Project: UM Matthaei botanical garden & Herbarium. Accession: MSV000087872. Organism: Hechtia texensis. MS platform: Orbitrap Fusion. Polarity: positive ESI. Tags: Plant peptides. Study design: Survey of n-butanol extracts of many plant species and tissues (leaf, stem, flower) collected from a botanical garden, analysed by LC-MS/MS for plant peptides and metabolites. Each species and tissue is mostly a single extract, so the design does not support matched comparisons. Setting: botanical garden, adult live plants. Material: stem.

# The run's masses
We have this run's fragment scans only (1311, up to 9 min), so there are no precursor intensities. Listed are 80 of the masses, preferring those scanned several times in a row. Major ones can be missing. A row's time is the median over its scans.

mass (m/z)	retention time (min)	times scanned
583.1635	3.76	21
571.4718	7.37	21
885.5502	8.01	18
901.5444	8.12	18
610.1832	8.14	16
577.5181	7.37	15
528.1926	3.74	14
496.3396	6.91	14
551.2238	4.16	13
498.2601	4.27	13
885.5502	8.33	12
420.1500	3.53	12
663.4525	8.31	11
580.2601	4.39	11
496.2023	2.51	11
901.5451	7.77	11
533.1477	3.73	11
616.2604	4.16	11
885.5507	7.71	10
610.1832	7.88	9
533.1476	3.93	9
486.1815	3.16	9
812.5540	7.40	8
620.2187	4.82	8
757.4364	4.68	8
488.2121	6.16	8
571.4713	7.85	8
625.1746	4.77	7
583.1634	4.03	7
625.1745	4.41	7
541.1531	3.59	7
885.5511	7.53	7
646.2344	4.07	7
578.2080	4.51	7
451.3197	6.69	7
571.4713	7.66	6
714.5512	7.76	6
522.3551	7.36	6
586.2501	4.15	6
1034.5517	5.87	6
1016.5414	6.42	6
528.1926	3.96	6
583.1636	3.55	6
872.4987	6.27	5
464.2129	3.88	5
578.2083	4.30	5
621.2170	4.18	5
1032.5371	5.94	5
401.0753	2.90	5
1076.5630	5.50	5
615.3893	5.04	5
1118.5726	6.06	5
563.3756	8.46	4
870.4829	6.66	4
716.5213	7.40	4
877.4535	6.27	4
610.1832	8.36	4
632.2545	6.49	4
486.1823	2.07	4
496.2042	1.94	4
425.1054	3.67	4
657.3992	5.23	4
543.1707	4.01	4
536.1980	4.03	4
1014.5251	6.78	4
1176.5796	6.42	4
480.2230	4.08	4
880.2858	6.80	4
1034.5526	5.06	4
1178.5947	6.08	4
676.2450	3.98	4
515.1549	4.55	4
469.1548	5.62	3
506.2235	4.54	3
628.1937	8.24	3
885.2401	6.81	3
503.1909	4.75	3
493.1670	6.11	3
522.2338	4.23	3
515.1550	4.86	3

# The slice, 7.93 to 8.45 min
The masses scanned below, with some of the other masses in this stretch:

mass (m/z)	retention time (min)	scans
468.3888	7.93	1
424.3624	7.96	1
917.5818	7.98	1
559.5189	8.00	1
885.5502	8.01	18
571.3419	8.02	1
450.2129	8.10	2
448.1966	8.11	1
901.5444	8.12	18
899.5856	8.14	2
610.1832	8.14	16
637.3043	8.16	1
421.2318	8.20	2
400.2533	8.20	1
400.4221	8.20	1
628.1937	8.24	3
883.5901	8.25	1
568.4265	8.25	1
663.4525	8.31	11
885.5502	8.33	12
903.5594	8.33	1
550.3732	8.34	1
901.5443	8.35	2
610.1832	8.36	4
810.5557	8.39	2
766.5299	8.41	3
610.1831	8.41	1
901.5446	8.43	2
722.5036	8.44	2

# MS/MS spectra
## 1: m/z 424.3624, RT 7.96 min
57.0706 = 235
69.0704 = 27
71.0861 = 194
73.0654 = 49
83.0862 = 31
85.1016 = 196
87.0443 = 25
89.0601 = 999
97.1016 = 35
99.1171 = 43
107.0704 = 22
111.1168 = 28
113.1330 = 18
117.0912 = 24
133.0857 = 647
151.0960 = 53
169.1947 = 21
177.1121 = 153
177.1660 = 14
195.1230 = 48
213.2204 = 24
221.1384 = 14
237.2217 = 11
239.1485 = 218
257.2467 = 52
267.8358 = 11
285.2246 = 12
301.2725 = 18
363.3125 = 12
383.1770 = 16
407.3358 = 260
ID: [M+NH4]+ of C22H46O6; a weak lead is Laureth-5, CCCCCCCCCCCCOCCOCCOCCOCCOCCO or something close to it. Confidence 0.65. Class: Organooxygen compounds.
Peaks: 407.3358: C22H47O6+ | 239.1485: C10H23O6+ | 195.1230: C8H19O5+ | 151.0960: C6H15O4+ | 99.1171: C7H15+ | 85.1016: C6H13+ | 73.0654: C4H9O+ | 71.0861: C5H11+ | 57.0706: C4H9+

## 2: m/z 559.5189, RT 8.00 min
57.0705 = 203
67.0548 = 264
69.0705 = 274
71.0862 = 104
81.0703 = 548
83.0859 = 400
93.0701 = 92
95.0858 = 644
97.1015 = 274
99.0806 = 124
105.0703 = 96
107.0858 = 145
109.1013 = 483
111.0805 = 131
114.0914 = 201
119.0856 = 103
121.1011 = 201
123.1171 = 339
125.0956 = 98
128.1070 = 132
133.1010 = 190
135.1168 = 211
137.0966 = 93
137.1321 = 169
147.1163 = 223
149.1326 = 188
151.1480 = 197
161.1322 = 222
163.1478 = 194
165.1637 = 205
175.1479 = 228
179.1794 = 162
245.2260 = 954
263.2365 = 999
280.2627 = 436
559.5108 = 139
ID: Ion formula C36H67N2O2+; adduct and structure open. Confidence 0.97.
Peaks: 280.2627: C18H34NO+ | 263.2365: C18H31O+ | 245.2260: C18H29+ | 179.1794: C13H23+ | 175.1479: C13H19+ | 165.1637: C12H21+ | 163.1478: C12H19+ | 161.1322: C12H17+ | 151.1480: C11H19+ | 149.1326: C11H17+ | 147.1163: C11H15+ | 137.1321: C10H17+ | 137.0966: C9H13O+ | 135.1168: C10H15+ | 133.1010: C10H13+ | 128.1070: C7H14NO+ | 125.0956: C8H13O+ | 123.1171: C9H15+ | 121.1011: C9H13+ | 119.0856: C9H11+ | 114.0914: C6H12NO+ | 111.0805: C7H11O+ | 109.1013: C8H13+ | 107.0858: C8H11+ | 105.0703: C8H9+ | 99.0806: C6H11O+ | 97.1015: C7H13+ | 95.0858: C7H11+ | 93.0701: C7H9+ | 83.0859: C6H11+ | 81.0703: C6H9+ | 71.0862: C5H11+ | 69.0705: C5H9+ | 67.0548: C5H7+ | 57.0705: C4H9+

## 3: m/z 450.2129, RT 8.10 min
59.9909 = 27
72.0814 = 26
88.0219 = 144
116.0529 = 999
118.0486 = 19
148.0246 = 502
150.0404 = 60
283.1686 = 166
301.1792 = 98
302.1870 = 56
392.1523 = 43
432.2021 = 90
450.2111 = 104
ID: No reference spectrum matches. Formula candidates: C24H36NO3S2+, score 0.08.

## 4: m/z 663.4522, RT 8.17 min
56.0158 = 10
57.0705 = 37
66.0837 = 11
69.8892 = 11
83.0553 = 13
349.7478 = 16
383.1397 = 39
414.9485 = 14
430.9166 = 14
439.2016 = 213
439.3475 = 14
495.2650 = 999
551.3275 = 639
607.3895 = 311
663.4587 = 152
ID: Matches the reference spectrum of Tris(2,4-di-tert-butylphenyl)phosphate. Formula C42H63O4P, ion [M+H]+, structure CC(C)(C)c1ccc(OP(=O)(Oc2ccc(C(C)(C)C)cc2C(C)(C)C)Oc2ccc(C(C)(C)C)cc2C(C)(C)C)c(C(C)(C)C)c1. Compound class: Organic acids and derivatives / Organic phosphoric acids and derivatives.
Peaks: 663.4587: C42H64O4P+ precursor | 607.3895: C38H56O4P+ | 551.3275: C34H48O4P+ | 495.2650: C30H40O4P+ | 439.2016: C26H32O4P+ | 383.1397: C22H24O4P+

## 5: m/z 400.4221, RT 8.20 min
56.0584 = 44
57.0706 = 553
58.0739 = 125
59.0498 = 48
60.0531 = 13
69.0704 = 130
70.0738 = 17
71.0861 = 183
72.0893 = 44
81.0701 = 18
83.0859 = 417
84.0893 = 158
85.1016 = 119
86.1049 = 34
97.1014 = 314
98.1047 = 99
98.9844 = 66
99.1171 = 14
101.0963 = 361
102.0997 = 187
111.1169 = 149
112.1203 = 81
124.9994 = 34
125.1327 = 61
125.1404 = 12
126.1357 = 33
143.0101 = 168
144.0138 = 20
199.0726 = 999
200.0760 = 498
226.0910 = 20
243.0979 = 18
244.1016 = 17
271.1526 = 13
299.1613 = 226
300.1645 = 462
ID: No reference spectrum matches. Formula: undetermined. By mass alone: 125.1327 C9H17+, 111.1169 C8H15+, 101.0963 C6H13O+, 97.1014 C7H13+, 85.1016 C6H13+, 83.0859 C6H11+, 71.0861 C5H11+, 69.0704 C5H9+, 57.0706 C4H9+.

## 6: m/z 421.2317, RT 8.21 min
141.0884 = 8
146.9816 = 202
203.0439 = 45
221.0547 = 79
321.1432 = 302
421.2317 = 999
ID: C18H39NaO7P+; most likely C18H39O7P as [M+Na]+. No structure assigned. Confidence 1.00. Class: Organic phosphoric acids and derivatives.
Chance of each structure for C18H39O7P [M+Na]+: Tri(butoxyethyl)phosphate, CCCCOCCOP(=O)(OCCOCCCC)OCCOCCCC, p=17% | not listed, p=83%
Peaks: 421.2317: C18H39NaO7P+ precursor | 321.1432: C12H27NaO6P+ | 221.0547: C6H15NaO5P+ | 203.0439: C6H13NaO4P+ | 146.9816: C2H5NaO4P+

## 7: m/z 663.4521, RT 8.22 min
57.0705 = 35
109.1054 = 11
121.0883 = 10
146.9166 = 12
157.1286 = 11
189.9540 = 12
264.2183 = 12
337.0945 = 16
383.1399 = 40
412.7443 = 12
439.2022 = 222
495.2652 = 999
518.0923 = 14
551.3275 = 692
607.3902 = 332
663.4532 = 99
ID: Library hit: Tris(2,4-di-tert-butylphenyl)phosphate; C42H63O4P; [M+H]+; CC(C)(C)c1ccc(OP(=O)(Oc2ccc(C(C)(C)C)cc2C(C)(C)C)Oc2ccc(C(C)(C)C)cc2C(C)(C)C)c(C(C)(C)C)c1.
Peaks: 663.4532: C42H64O4P+ precursor | 607.3902: C38H56O4P+ | 551.3275: C34H48O4P+ | 495.2652: C30H40O4P+ | 439.2022: C26H32O4P+ | 383.1399: C22H24O4P+

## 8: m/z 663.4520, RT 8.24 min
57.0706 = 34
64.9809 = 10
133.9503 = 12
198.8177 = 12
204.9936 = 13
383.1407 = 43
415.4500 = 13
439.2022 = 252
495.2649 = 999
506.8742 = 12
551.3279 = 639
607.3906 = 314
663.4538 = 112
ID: [M+H]+, C42H63O4P, CC(C)(C)c1ccc(OP(=O)(Oc2ccc(C(C)(C)C)cc2C(C)(C)C)Oc2ccc(C(C)(C)C)cc2C(C)(C)C)c(C(C)(C)C)c1, Tris(2,4-di-tert-butylphenyl)phosphate [level 2]. Belongs to Organic acids and derivatives / Organic phosphoric acids and derivatives.
Peaks: 663.4538: C42H64O4P+ precursor | 607.3906: C38H56O4P+ | 551.3279: C34H48O4P+ | 495.2649: C30H40O4P+ | 439.2022: C26H32O4P+ | 383.1407: C22H24O4P+

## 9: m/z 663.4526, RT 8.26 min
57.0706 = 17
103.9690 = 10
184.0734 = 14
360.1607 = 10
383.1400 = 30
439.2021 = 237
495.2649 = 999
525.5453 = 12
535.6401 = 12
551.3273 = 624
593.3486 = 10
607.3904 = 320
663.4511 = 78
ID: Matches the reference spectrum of Tris(2,4-di-tert-butylphenyl)phosphate. Formula C42H63O4P, ion [M+H]+, structure CC(C)(C)c1ccc(OP(=O)(Oc2ccc(C(C)(C)C)cc2C(C)(C)C)Oc2ccc(C(C)(C)C)cc2C(C)(C)C)c(C(C)(C)C)c1. Class: Organic phosphoric acids and derivatives.
Peaks: 663.4511: C42H64O4P+ precursor | 607.3904: C38H56O4P+ | 551.3273: C34H48O4P+ | 495.2649: C30H40O4P+ | 439.2021: C26H32O4P+ | 383.1400: C22H24O4P+

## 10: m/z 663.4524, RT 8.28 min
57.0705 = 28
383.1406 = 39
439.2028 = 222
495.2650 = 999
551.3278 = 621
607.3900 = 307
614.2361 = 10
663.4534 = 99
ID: [M+H]+, C42H63O4P, CC(C)(C)c1ccc(OP(=O)(Oc2ccc(C(C)(C)C)cc2C(C)(C)C)Oc2ccc(C(C)(C)C)cc2C(C)(C)C)c(C(C)(C)C)c1, Tris(2,4-di-tert-butylphenyl)phosphate [level 2].
Peaks: 663.4534: C42H64O4P+ precursor | 607.3900: C38H56O4P+ | 551.3278: C34H48O4P+ | 495.2650: C30H40O4P+ | 439.2028: C26H32O4P+ | 383.1406: C22H24O4P+

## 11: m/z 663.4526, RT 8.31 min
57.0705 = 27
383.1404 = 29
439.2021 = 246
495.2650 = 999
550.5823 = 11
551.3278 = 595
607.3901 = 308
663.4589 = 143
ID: Level 2: Tris(2,4-di-tert-butylphenyl)phosphate | C42H63O4P | [M+H]+ | CC(C)(C)c1ccc(OP(=O)(Oc2ccc(C(C)(C)C)cc2C(C)(C)C)Oc2ccc(C(C)(C)C)cc2C(C)(C)C)c(C(C)(C)C)c1.
Peaks: 663.4589: C42H64O4P+ precursor | 607.3901: C38H56O4P+ | 551.3278: C34H48O4P+ | 495.2650: C30H40O4P+ | 439.2021: C26H32O4P+ | 383.1404: C22H24O4P+

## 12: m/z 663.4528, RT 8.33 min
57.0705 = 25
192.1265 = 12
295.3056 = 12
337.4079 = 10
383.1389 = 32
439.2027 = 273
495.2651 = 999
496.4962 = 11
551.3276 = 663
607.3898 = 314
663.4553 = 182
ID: Neutral formula C42H63O4P ([M+H]+); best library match Tris(2,4-di-tert-butylphenyl)phosphate, SMILES c1(C(C)(C)C)ccc(OP(=O)(Oc2ccc(C(C)(C)C)cc2C(C)(C)C)Oc2ccc(C(C)(C)C)cc2C(C)(C)C)c(C(C)(C)C)c1. Class: Organic phosphoric acids and derivatives.
Peaks: 663.4553: C42H64O4P+ precursor | 607.3898: C38H56O4P+ | 551.3276: C34H48O4P+ | 495.2651: C30H40O4P+ | 439.2027: C26H32O4P+ | 383.1389: C22H24O4P+

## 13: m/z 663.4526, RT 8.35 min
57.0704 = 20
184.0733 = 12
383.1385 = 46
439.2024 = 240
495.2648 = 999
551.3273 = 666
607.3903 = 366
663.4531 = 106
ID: Neutral formula C42H63O4P ([M+H]+); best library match Tris(2,4-di-tert-butylphenyl)phosphate, SMILES CC(C)(C)c1ccc(OP(=O)(Oc2ccc(C(C)(C)C)cc2C(C)(C)C)Oc2ccc(C(C)(C)C)cc2C(C)(C)C)c(C(C)(C)C)c1.
Peaks: 663.4531: C42H64O4P+ precursor | 607.3903: C38H56O4P+ | 551.3273: C34H48O4P+ | 495.2648: C30H40O4P+ | 439.2024: C26H32O4P+

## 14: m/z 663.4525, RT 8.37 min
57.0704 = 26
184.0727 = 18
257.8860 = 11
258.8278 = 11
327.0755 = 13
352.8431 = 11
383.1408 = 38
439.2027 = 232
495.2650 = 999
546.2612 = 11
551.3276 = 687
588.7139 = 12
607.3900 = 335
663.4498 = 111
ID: Tris(2,4-di-tert-butylphenyl)phosphate, C42H63O4P, [M+H]+, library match (level 2). SMILES c1cc(C(C)(C)C)cc(C(C)(C)C)c1OP(=O)(Oc1ccc(C(C)(C)C)cc1C(C)(C)C)Oc1ccc(C(C)(C)C)cc1C(C)(C)C. (Organic acids and derivatives / Organic phosphoric acids and derivatives).
Peaks: 663.4498: C42H64O4P+ precursor | 607.3900: C38H56O4P+ | 551.3276: C34H48O4P+ | 495.2650: C30H40O4P+ | 439.2027: C26H32O4P+ | 383.1408: C22H24O4P+

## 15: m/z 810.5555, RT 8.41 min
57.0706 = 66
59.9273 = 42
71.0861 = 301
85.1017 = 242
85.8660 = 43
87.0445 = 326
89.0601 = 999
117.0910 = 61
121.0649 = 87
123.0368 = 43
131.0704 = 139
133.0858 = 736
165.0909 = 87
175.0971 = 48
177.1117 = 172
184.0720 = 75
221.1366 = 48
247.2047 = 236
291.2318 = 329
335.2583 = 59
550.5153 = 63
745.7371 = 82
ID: C41H80NO14+; most likely C41H76O14 as [M+NH4]+. No structure assigned. Confidence 0.92.
Chance of each structure for C41H76O14 [M+NH4]+: CCCCCCCCCc1ccc(OCCOCCOCCOCCOCCOCCOCCOCCOCCOCCOCCOCCOCCO)cc1, p=46% | CCCCCCC(C)(C)c1ccc(OCCOCCOCCOCCOCCOCCOCCOCCOCCOCCOCCOCCOCCO)cc1, p=7% | CCC(C)CCC(CC)c1ccc(OCCOCCOCCOCCOCCOCCOCCOCCOCCOCCOCCOCCOCCO)cc1, p=5% | CCCCCC(C)(CC)c1ccc(OCCOCCOCCOCCOCCOCCOCCOCCOCCOCCOCCOCCOCCO)cc1, p=4% | not listed, p=38%
Peaks: 335.2583: C21H35O3+ | 291.2318: C19H31O2+ | 247.2047: C17H27O+ | 177.1117: C8H17O4+ | 175.0971: C8H15O4+ | 165.0909: C10H13O2+ | 133.0858: C6H13O3+ | 131.0704: C6H11O3+ | 121.0649: C8H9O+ | 117.0910: C6H13O2+ | 89.0601: C4H9O2+ | 87.0445: C4H7O2+ | 85.1017: C6H13+ | 71.0861: C5H11+ | 57.0706: C4H9+

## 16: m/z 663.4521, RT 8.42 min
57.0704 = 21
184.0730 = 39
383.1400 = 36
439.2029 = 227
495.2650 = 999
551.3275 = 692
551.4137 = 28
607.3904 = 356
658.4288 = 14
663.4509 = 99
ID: [M+H]+, C42H63O4P, P(=O)(Oc1ccc(C(C)(C)C)cc1C(C)(C)C)(Oc1ccc(C(C)(C)C)cc1C(C)(C)C)Oc1ccc(C(C)(C)C)cc1C(C)(C)C, Tris(2,4-di-tert-butylphenyl)phosphate [level 2]. Belongs to Organic phosphoric acids and derivatives.
Peaks: 663.4509: C42H64O4P+ precursor | 607.3904: C38H56O4P+ | 551.3275: C34H48O4P+ | 495.2650: C30H40O4P+ | 439.2029: C26H32O4P+ | 383.1400: C22H24O4P+

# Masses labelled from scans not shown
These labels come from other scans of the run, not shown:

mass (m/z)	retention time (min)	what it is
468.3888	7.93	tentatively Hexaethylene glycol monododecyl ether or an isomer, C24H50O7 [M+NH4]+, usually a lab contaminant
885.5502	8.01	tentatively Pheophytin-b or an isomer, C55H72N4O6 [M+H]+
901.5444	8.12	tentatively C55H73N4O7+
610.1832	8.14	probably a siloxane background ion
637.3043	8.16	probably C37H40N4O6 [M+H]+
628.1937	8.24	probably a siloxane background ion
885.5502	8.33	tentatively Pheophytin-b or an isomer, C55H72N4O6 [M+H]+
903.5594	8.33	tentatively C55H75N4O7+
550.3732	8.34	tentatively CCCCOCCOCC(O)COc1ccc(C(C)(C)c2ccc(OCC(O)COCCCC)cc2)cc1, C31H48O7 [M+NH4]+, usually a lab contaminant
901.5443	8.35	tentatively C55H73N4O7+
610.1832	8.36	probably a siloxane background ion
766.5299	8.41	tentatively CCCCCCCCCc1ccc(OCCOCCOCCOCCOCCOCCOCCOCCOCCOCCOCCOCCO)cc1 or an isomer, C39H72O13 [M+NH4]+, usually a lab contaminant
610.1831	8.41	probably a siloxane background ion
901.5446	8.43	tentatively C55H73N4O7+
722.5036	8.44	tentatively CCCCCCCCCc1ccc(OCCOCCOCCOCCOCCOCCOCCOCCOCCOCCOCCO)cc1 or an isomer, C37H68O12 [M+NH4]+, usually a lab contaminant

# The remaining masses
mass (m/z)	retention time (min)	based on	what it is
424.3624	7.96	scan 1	tentatively Laureth-5 or an isomer, C22H46O6 [M+NH4]+, usually a lab contaminant
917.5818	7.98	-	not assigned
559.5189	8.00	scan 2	C36H67N2O2+
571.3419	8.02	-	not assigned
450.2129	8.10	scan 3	not assigned
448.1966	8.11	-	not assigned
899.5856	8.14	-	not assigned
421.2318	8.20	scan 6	probably C18H39O7P [M+Na]+
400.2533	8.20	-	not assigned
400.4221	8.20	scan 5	not assigned
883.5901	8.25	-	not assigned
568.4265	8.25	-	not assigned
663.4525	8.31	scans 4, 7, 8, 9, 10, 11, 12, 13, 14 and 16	putatively Tris(2,4-di-tert-butylphenyl)phosphate, C42H63O4P [M+H]+, usually a lab contaminant
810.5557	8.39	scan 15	probably C41H76O14 [M+NH4]+